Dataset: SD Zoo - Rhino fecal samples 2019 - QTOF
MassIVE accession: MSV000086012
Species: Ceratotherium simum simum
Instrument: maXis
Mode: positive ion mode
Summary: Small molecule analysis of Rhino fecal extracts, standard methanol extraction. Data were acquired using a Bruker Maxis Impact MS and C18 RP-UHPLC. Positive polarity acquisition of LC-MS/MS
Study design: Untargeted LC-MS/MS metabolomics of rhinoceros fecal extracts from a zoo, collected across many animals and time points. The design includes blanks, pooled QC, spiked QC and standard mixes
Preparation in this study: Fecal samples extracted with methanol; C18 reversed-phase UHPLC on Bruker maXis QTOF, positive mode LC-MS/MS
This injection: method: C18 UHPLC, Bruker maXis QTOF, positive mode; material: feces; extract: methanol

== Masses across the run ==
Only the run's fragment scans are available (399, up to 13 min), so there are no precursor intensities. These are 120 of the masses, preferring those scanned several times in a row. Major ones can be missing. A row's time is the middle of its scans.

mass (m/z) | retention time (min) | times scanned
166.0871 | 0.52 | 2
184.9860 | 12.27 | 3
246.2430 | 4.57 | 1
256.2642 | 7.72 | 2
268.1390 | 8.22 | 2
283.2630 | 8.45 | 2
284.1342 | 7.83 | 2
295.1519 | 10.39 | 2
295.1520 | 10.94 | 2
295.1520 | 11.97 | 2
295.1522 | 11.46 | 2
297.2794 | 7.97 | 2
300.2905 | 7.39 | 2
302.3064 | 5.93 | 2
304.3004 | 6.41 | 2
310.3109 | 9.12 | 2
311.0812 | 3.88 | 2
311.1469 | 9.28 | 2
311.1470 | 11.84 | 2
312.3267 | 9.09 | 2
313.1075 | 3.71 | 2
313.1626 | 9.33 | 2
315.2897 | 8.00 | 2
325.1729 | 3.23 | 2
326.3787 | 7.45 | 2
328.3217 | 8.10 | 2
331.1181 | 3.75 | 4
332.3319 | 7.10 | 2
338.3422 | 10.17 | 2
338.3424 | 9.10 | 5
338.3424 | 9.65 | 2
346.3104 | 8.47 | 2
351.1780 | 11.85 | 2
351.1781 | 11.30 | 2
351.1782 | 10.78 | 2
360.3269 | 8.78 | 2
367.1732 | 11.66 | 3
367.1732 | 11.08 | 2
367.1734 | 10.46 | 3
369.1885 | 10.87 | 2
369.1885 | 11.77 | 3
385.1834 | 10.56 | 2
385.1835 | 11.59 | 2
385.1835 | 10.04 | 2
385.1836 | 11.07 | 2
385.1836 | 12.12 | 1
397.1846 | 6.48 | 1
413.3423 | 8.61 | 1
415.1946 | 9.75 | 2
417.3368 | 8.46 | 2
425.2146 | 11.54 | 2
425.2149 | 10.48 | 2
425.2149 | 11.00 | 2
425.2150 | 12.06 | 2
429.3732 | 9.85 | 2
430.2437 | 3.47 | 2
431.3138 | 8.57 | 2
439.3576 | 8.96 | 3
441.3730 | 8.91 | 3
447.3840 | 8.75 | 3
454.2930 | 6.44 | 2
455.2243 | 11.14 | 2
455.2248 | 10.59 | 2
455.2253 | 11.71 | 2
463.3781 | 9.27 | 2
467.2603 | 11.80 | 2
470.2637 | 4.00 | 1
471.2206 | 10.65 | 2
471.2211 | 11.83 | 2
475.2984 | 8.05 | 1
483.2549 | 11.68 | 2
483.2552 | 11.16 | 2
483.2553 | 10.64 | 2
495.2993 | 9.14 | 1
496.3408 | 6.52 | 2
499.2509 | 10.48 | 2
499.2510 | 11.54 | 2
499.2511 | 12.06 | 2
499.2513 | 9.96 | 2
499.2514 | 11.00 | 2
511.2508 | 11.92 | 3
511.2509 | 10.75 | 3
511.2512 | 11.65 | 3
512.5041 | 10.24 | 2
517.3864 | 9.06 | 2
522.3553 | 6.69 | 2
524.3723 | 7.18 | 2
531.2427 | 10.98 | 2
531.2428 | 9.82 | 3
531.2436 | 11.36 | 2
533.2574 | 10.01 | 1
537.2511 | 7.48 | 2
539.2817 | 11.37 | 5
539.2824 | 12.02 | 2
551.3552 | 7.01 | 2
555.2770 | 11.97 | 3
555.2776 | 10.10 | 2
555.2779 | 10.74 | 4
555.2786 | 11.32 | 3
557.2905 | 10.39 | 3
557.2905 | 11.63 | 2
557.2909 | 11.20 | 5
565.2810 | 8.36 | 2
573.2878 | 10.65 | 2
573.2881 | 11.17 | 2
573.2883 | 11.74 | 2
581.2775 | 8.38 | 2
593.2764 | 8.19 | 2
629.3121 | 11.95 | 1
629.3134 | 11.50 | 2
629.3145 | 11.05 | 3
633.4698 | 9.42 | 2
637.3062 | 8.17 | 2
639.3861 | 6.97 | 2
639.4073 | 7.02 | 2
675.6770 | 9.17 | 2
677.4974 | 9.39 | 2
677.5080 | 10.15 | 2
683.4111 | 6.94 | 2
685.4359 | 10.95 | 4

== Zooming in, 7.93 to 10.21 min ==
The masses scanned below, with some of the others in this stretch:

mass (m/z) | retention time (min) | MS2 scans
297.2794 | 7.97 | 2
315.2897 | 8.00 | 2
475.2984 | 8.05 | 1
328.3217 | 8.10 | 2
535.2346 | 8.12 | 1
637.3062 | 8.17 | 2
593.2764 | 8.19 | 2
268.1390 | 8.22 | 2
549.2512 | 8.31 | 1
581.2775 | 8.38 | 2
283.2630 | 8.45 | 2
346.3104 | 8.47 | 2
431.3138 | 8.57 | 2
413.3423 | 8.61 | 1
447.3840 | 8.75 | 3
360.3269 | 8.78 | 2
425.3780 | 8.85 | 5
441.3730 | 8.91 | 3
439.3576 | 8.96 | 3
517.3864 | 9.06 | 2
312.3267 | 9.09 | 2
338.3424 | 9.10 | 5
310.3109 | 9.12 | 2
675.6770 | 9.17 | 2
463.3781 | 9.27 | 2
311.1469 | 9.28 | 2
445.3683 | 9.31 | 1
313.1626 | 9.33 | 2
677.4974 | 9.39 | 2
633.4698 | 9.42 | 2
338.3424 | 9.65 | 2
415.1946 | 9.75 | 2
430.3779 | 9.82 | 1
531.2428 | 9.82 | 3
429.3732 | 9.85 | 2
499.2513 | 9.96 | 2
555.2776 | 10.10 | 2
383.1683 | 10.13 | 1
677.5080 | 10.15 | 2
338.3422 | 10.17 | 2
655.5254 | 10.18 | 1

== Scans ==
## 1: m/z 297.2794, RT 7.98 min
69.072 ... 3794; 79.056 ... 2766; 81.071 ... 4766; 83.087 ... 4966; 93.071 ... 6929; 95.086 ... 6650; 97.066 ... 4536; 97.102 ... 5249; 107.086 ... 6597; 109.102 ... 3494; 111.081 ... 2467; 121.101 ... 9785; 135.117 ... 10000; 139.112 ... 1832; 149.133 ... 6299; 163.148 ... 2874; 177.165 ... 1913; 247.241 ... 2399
Tentatively the lipid FA 18:1 methyl ester (C19H36O2, [M+H]+). Estimated probability 0.55.
Peak formulas, by exact mass:
247.241 C18H31+
163.148 C12H19+
149.133 C11H17+
139.112 C9H15O+
135.117 C10H15+
121.101 C9H13+
111.081 C7H11O+
109.102 C8H13+
107.086 C8H11+
97.102 C7H13+
97.066 C6H9O+
95.086 C7H11+
93.071 C7H9+
83.087 C6H11+
81.071 C6H9+
69.072 C5H9+

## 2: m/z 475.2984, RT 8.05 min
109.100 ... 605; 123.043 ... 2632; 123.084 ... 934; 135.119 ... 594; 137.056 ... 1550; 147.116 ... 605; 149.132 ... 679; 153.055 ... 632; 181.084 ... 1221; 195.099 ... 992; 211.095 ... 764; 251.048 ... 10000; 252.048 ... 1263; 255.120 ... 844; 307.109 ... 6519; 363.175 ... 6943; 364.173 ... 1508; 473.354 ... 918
Likely formula C28H43O4P ([M+H]+, ion C28H44O4P+). Estimated probability 0.75. Class: Organic phosphoric acids and derivatives.
Peak formulas, by exact mass:
363.175 C20H28O4P+
307.109 C16H20O4P+
251.048 C12H12O4P+
149.132 C11H17+
135.119 C10H15+
Chance of each structure for C28H43O4P [M+H]+:
CC(C)(C)CC(C)(C)c1ccc(OP(=O)(O)Oc2ccc(C(C)(C)CC(C)(C)C)cc2)cc1 (0.28)
bis(4-tert-butylphenyl) 2-ethylhexyl phosphate, CCCCC(CC)COP(=O)(Oc1ccc(C(C)(C)C)cc1)Oc1ccc(C(C)(C)C)cc1 (0.20)
bis(2,4-ditert-butylphenyl) hydrogen phosphate, CC(C)(C)c1ccc(OP(=O)(O)Oc2ccc(C(C)(C)C)cc2C(C)(C)C)c(C(C)(C)C)c1 (0.04)
something else (0.48)

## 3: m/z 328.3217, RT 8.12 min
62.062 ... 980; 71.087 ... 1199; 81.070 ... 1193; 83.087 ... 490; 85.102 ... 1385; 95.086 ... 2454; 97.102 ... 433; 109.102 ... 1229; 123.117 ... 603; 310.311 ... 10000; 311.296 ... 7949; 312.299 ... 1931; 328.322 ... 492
[M+H]+ of C20H41NO2; a weak lead is NAE 18:0, CCCCCCCCCCCCCCCCCC(=O)NCCO or something close to it. Estimated probability 0.64.
Peak formulas, by exact mass:
328.322 C20H42NO2+ precursor
311.296 C20H39O2+
310.311 C20H40NO+
123.117 C9H15+
109.102 C8H13+
97.102 C7H13+
95.086 C7H11+
85.102 C6H13+
83.087 C6H11+
81.070 C6H9+
71.087 C5H11+
Chance of each structure for C20H41NO2 [M+H]+:
NAE 18:0, CCCCCCCCCCCCCCCCCC(=O)NCCO (0.37)
something else (0.63)

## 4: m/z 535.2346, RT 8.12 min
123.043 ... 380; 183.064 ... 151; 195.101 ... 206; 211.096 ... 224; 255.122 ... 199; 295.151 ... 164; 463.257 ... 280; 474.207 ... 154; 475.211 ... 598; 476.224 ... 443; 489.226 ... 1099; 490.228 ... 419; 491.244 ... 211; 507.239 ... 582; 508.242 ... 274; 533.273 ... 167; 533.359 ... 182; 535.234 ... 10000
Neutral losses: CO to 507.239, CO2 to 491.244. No formula scored well. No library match.

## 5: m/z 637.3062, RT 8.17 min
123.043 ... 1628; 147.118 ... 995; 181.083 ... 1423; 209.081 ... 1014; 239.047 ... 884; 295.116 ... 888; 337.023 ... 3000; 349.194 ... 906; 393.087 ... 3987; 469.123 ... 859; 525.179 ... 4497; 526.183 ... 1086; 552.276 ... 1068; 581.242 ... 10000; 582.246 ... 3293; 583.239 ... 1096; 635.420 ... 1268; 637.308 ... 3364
Best ion formula, uncertain: C33H51O8P2+. Estimated probability 0.58.
Peak formulas, by exact mass:
637.308 C33H51O8P2+ precursor
581.242 C29H43O8P2+
525.179 C25H35O8P2+
469.123 C21H27O8P2+
393.087 C15H23O8P2+
295.116 C22H15O+
147.118 C11H15+
Chance of each structure for C33H50O8P2 [M+H]+:
CC(C)(C)c1ccc(OP2(=O)OCC3(CO2)COP(=O)(Oc2ccc(C(C)(C)C)cc2C(C)(C)C)OC3)c(C(C)(C)C)c1 (0.47)
something else (0.53)

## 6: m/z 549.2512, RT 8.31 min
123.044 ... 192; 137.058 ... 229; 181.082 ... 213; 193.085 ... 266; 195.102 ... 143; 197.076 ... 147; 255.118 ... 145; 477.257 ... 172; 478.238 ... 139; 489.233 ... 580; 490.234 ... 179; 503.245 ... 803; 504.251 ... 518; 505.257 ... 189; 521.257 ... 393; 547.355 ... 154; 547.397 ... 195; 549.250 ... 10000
Neutral losses: CO to 521.257, CH2O2 to 503.245, C2H4O2 to 489.233. No formula scored well. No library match.

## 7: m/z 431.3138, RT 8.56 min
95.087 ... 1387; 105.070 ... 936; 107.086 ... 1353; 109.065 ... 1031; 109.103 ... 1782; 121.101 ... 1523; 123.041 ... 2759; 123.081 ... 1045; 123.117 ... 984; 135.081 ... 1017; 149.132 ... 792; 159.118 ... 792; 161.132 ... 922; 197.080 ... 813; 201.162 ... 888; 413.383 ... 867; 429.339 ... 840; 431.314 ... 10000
Small ions: 159.118 C12H15+, 109.103 C8H13+, 107.086 C8H11+, 105.070 C8H9+, 95.087 C7H11+. Formula candidates: C25H44NaO4+ 0.08. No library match.

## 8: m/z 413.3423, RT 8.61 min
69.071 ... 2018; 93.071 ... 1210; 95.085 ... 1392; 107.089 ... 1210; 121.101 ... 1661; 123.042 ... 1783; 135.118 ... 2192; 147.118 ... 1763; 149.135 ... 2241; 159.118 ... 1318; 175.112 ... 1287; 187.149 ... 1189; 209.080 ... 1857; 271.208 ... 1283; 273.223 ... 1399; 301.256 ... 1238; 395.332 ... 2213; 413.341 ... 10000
Ion formula C28H45O2+; adduct and structure open. Estimated probability 0.98. Class: Steroids and steroid derivatives.
Peak formulas, by exact mass:
413.341 C28H45O2+ precursor
395.332 C28H43O+
301.256 C21H33O+
273.223 C19H29O+
271.208 C19H27O+
187.149 C14H19+
175.112 C12H15O+
159.118 C12H15+
147.118 C11H15+
135.118 C10H15+
121.101 C9H13+
95.085 C7H11+
93.071 C7H9+
69.071 C5H9+
Chance of each structure for C28H44O2 [M+H]+:
1alpha-hydroxyvitamin D2, C=C1C(=CC=C2CCCC3(C)C2CCC3C(C)C=CC(C)C(C)C)CC(O)CC1O (0.07)
CC(=CC(=O)C(C)C1CCC2C3CC=C4CC(O)CCC4(C)C3CCC12C)C(C)C (0.04)
C=C(C=CC(C)C1CCC2C3C(=O)CC4CC(O)CCC4(C)C3CCC12C)C(C)C (0.03)
something else (0.86)

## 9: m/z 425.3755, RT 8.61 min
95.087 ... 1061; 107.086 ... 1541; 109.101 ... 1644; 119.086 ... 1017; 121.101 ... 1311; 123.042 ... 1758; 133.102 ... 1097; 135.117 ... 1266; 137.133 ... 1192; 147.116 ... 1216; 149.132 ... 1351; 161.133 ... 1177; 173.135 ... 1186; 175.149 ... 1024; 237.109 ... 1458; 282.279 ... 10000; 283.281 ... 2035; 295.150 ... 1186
Best ion formula, uncertain: C30H49O+. A better scan would help confirm this. Much of the strong signal is not assigned to this ion.

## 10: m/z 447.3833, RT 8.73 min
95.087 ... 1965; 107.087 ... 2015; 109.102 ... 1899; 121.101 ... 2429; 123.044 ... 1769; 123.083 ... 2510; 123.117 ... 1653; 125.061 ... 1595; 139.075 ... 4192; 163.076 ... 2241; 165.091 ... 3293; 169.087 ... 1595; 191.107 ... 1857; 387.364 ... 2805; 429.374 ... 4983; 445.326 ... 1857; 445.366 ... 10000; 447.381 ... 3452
Ion formula C29H51O3+; adduct and structure open. Estimated probability 1.00.
Peak formulas, by exact mass:
447.381 C29H51O3+ precursor
429.374 C29H49O2+
387.364 C27H47O+
191.107 C12H15O2+
169.087 C9H13O3+
165.091 C10H13O2+
163.076 C10H11O2+
139.075 C8H11O2+
125.061 C7H9O2+
123.117 C9H15+
121.101 C9H13+
109.102 C8H13+
107.087 C8H11+
95.087 C7H11+

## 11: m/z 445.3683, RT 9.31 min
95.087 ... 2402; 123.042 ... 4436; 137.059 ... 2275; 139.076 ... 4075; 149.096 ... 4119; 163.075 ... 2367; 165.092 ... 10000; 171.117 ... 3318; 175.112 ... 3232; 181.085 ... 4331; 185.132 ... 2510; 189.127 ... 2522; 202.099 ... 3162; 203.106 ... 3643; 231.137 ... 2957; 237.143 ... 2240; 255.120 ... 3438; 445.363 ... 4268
Best ion formula, uncertain: C29H49O3+. Estimated probability 0.80.
Peak formulas, by exact mass:
203.106 C13H15O2+
185.132 C14H17+
175.112 C12H15O+
171.117 C13H15+
165.092 C10H13O2+
163.075 C10H11O2+
149.096 C10H13O+
139.076 C8H11O2+
95.087 C7H11+

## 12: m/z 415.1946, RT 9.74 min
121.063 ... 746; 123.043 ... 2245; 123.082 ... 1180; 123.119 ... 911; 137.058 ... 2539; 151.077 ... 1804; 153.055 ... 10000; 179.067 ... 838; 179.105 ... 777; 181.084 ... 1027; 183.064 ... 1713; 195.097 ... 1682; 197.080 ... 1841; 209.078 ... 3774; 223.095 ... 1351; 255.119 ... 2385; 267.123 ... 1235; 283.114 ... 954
No formula scored well. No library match.

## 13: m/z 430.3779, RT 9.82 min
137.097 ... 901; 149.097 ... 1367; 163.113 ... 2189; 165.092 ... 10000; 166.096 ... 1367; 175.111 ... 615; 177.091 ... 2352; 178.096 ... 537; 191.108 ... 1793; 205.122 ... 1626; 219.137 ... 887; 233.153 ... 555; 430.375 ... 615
Best ion formula, uncertain: C29H49O2+. Estimated probability 0.87. Class: Prenol lipids. The selected precursor is its M+1 isotope peak.

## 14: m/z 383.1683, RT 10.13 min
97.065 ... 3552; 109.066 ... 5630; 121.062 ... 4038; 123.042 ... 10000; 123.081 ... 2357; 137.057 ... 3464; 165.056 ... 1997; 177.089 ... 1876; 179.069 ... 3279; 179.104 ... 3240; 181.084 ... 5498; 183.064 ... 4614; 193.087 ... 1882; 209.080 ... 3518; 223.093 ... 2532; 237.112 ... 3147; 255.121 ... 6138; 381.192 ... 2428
Best ion formula, uncertain: C17H28NaO8+. Estimated probability 0.69.
Peak formulas, by exact mass:
179.104 C9H16NaO2+
165.056 C9H9O3+
123.081 C8H11O+
109.066 C7H9O+
97.065 C6H9O+

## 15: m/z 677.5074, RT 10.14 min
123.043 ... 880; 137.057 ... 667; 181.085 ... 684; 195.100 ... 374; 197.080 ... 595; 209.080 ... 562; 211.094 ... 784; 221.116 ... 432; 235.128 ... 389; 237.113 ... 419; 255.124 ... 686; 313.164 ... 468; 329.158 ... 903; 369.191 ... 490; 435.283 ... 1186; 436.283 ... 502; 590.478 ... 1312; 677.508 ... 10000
Best ion formula, uncertain: C37H70N2NaO7+. This ion alone may not settle the call. Estimated probability 0.66.
Peak formulas, by exact mass:
677.508 C37H70N2NaO7+ precursor
435.283 C22H40N2NaO5+
329.158 C14H26NaO7+
313.164 C14H26NaO6+
221.116 C11H18NaO3+

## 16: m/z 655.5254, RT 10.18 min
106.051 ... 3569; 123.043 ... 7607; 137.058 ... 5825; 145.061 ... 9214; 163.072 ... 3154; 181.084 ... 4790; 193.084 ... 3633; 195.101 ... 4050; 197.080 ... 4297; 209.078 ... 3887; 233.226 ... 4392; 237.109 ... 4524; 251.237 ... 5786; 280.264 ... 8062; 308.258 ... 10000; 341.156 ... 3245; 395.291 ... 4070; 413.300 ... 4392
Likely formula C37H70N2O7 ([M+H]+, ion C37H71N2O7+). Estimated probability 0.74. Class: Carboxylic acids and derivatives.
Peak formulas, by exact mass:
413.300 C22H41N2O5+
395.291 C22H39N2O4+
308.258 C19H34NO2+
280.264 C18H34NO+
251.237 C17H31O+
233.226 C17H29+
163.072 C5H11N2O4+
145.061 C5H9N2O3+
106.051 C3H8NO3+
Chance of each structure for C37H70N2O7 [M+H]+:
CC(C)CCCCCCCCCCCC(=O)OC(CCCCCCCCCCCC(C)C)CC(=O)NCC(=O)NC(CO)C(=O)O (0.39)
NAGlySer 15:0/17:0, CCCCCCCCCCCCCCC(=O)OC(CCCCCCCC)CCCCCCCC(=O)NCC(=O)NC(CO)C(=O)O (0.11)
CCCC(C)CCCCCCCCCC(CC(=O)NCC(=O)NC(CO)C(=O)O)OC(=O)CCCCCCCCCCCC(C)C (0.05)
something else (0.45)

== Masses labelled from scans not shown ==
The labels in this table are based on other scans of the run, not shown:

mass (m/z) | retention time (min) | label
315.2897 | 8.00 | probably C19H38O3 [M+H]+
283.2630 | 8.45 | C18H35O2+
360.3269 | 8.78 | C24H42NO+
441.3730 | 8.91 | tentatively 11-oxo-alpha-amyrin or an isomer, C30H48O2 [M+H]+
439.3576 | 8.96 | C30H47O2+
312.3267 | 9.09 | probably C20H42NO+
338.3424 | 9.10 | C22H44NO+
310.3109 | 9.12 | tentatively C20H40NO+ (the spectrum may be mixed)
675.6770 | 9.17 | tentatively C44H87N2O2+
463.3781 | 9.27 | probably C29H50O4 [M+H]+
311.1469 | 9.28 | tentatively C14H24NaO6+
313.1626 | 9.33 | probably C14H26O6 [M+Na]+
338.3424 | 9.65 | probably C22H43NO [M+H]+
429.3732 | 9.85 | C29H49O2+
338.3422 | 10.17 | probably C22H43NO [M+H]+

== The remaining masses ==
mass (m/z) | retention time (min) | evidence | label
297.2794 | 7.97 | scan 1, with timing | tentatively FA 18:1 methyl ester, C19H36O2 [M+H]+, though it may just be [M+H-H2O]+ of the molecule that gives 315.2897 (C19H38O3)
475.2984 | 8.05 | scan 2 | probably C28H43O4P [M+H]+
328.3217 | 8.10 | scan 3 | tentatively NAE 18:0 or an isomer, C20H41NO2 [M+H]+
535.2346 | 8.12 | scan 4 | unassigned
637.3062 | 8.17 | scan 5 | tentatively C33H51O8P2+
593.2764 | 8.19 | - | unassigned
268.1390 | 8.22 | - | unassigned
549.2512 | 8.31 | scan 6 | unassigned
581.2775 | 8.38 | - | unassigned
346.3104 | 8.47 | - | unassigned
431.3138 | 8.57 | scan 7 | unassigned
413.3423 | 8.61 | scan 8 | C28H45O2+
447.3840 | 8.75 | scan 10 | C29H51O3+
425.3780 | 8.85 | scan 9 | tentatively C30H49O+ (the spectrum may be mixed)
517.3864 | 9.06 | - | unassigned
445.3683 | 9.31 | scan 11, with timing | probably [M+H-H2O]+ of the molecule that gives 463.3781 (C29H50O4)
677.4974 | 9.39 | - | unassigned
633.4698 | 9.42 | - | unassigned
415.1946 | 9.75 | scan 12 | unassigned
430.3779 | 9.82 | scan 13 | perhaps an isotope peak of C29H49O2+
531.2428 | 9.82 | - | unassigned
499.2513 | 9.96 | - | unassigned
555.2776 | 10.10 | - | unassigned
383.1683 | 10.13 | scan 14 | tentatively C17H28NaO8+
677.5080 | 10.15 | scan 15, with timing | probably [M+Na]+ of the molecule that gives 655.5254 (C37H70N2O7)
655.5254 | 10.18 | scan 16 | probably C37H70N2O7 [M+H]+

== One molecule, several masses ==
- At 9.27 min, 2 masses probably come from one molecule, C29H50O4: 463.3781 [M+H]+ and 445.3683 [M+H-H2O]+.
- At 10.18 min, 2 masses probably come from one molecule, C37H70N2O7: 655.5254 [M+H]+ and 677.5080 [M+Na]+.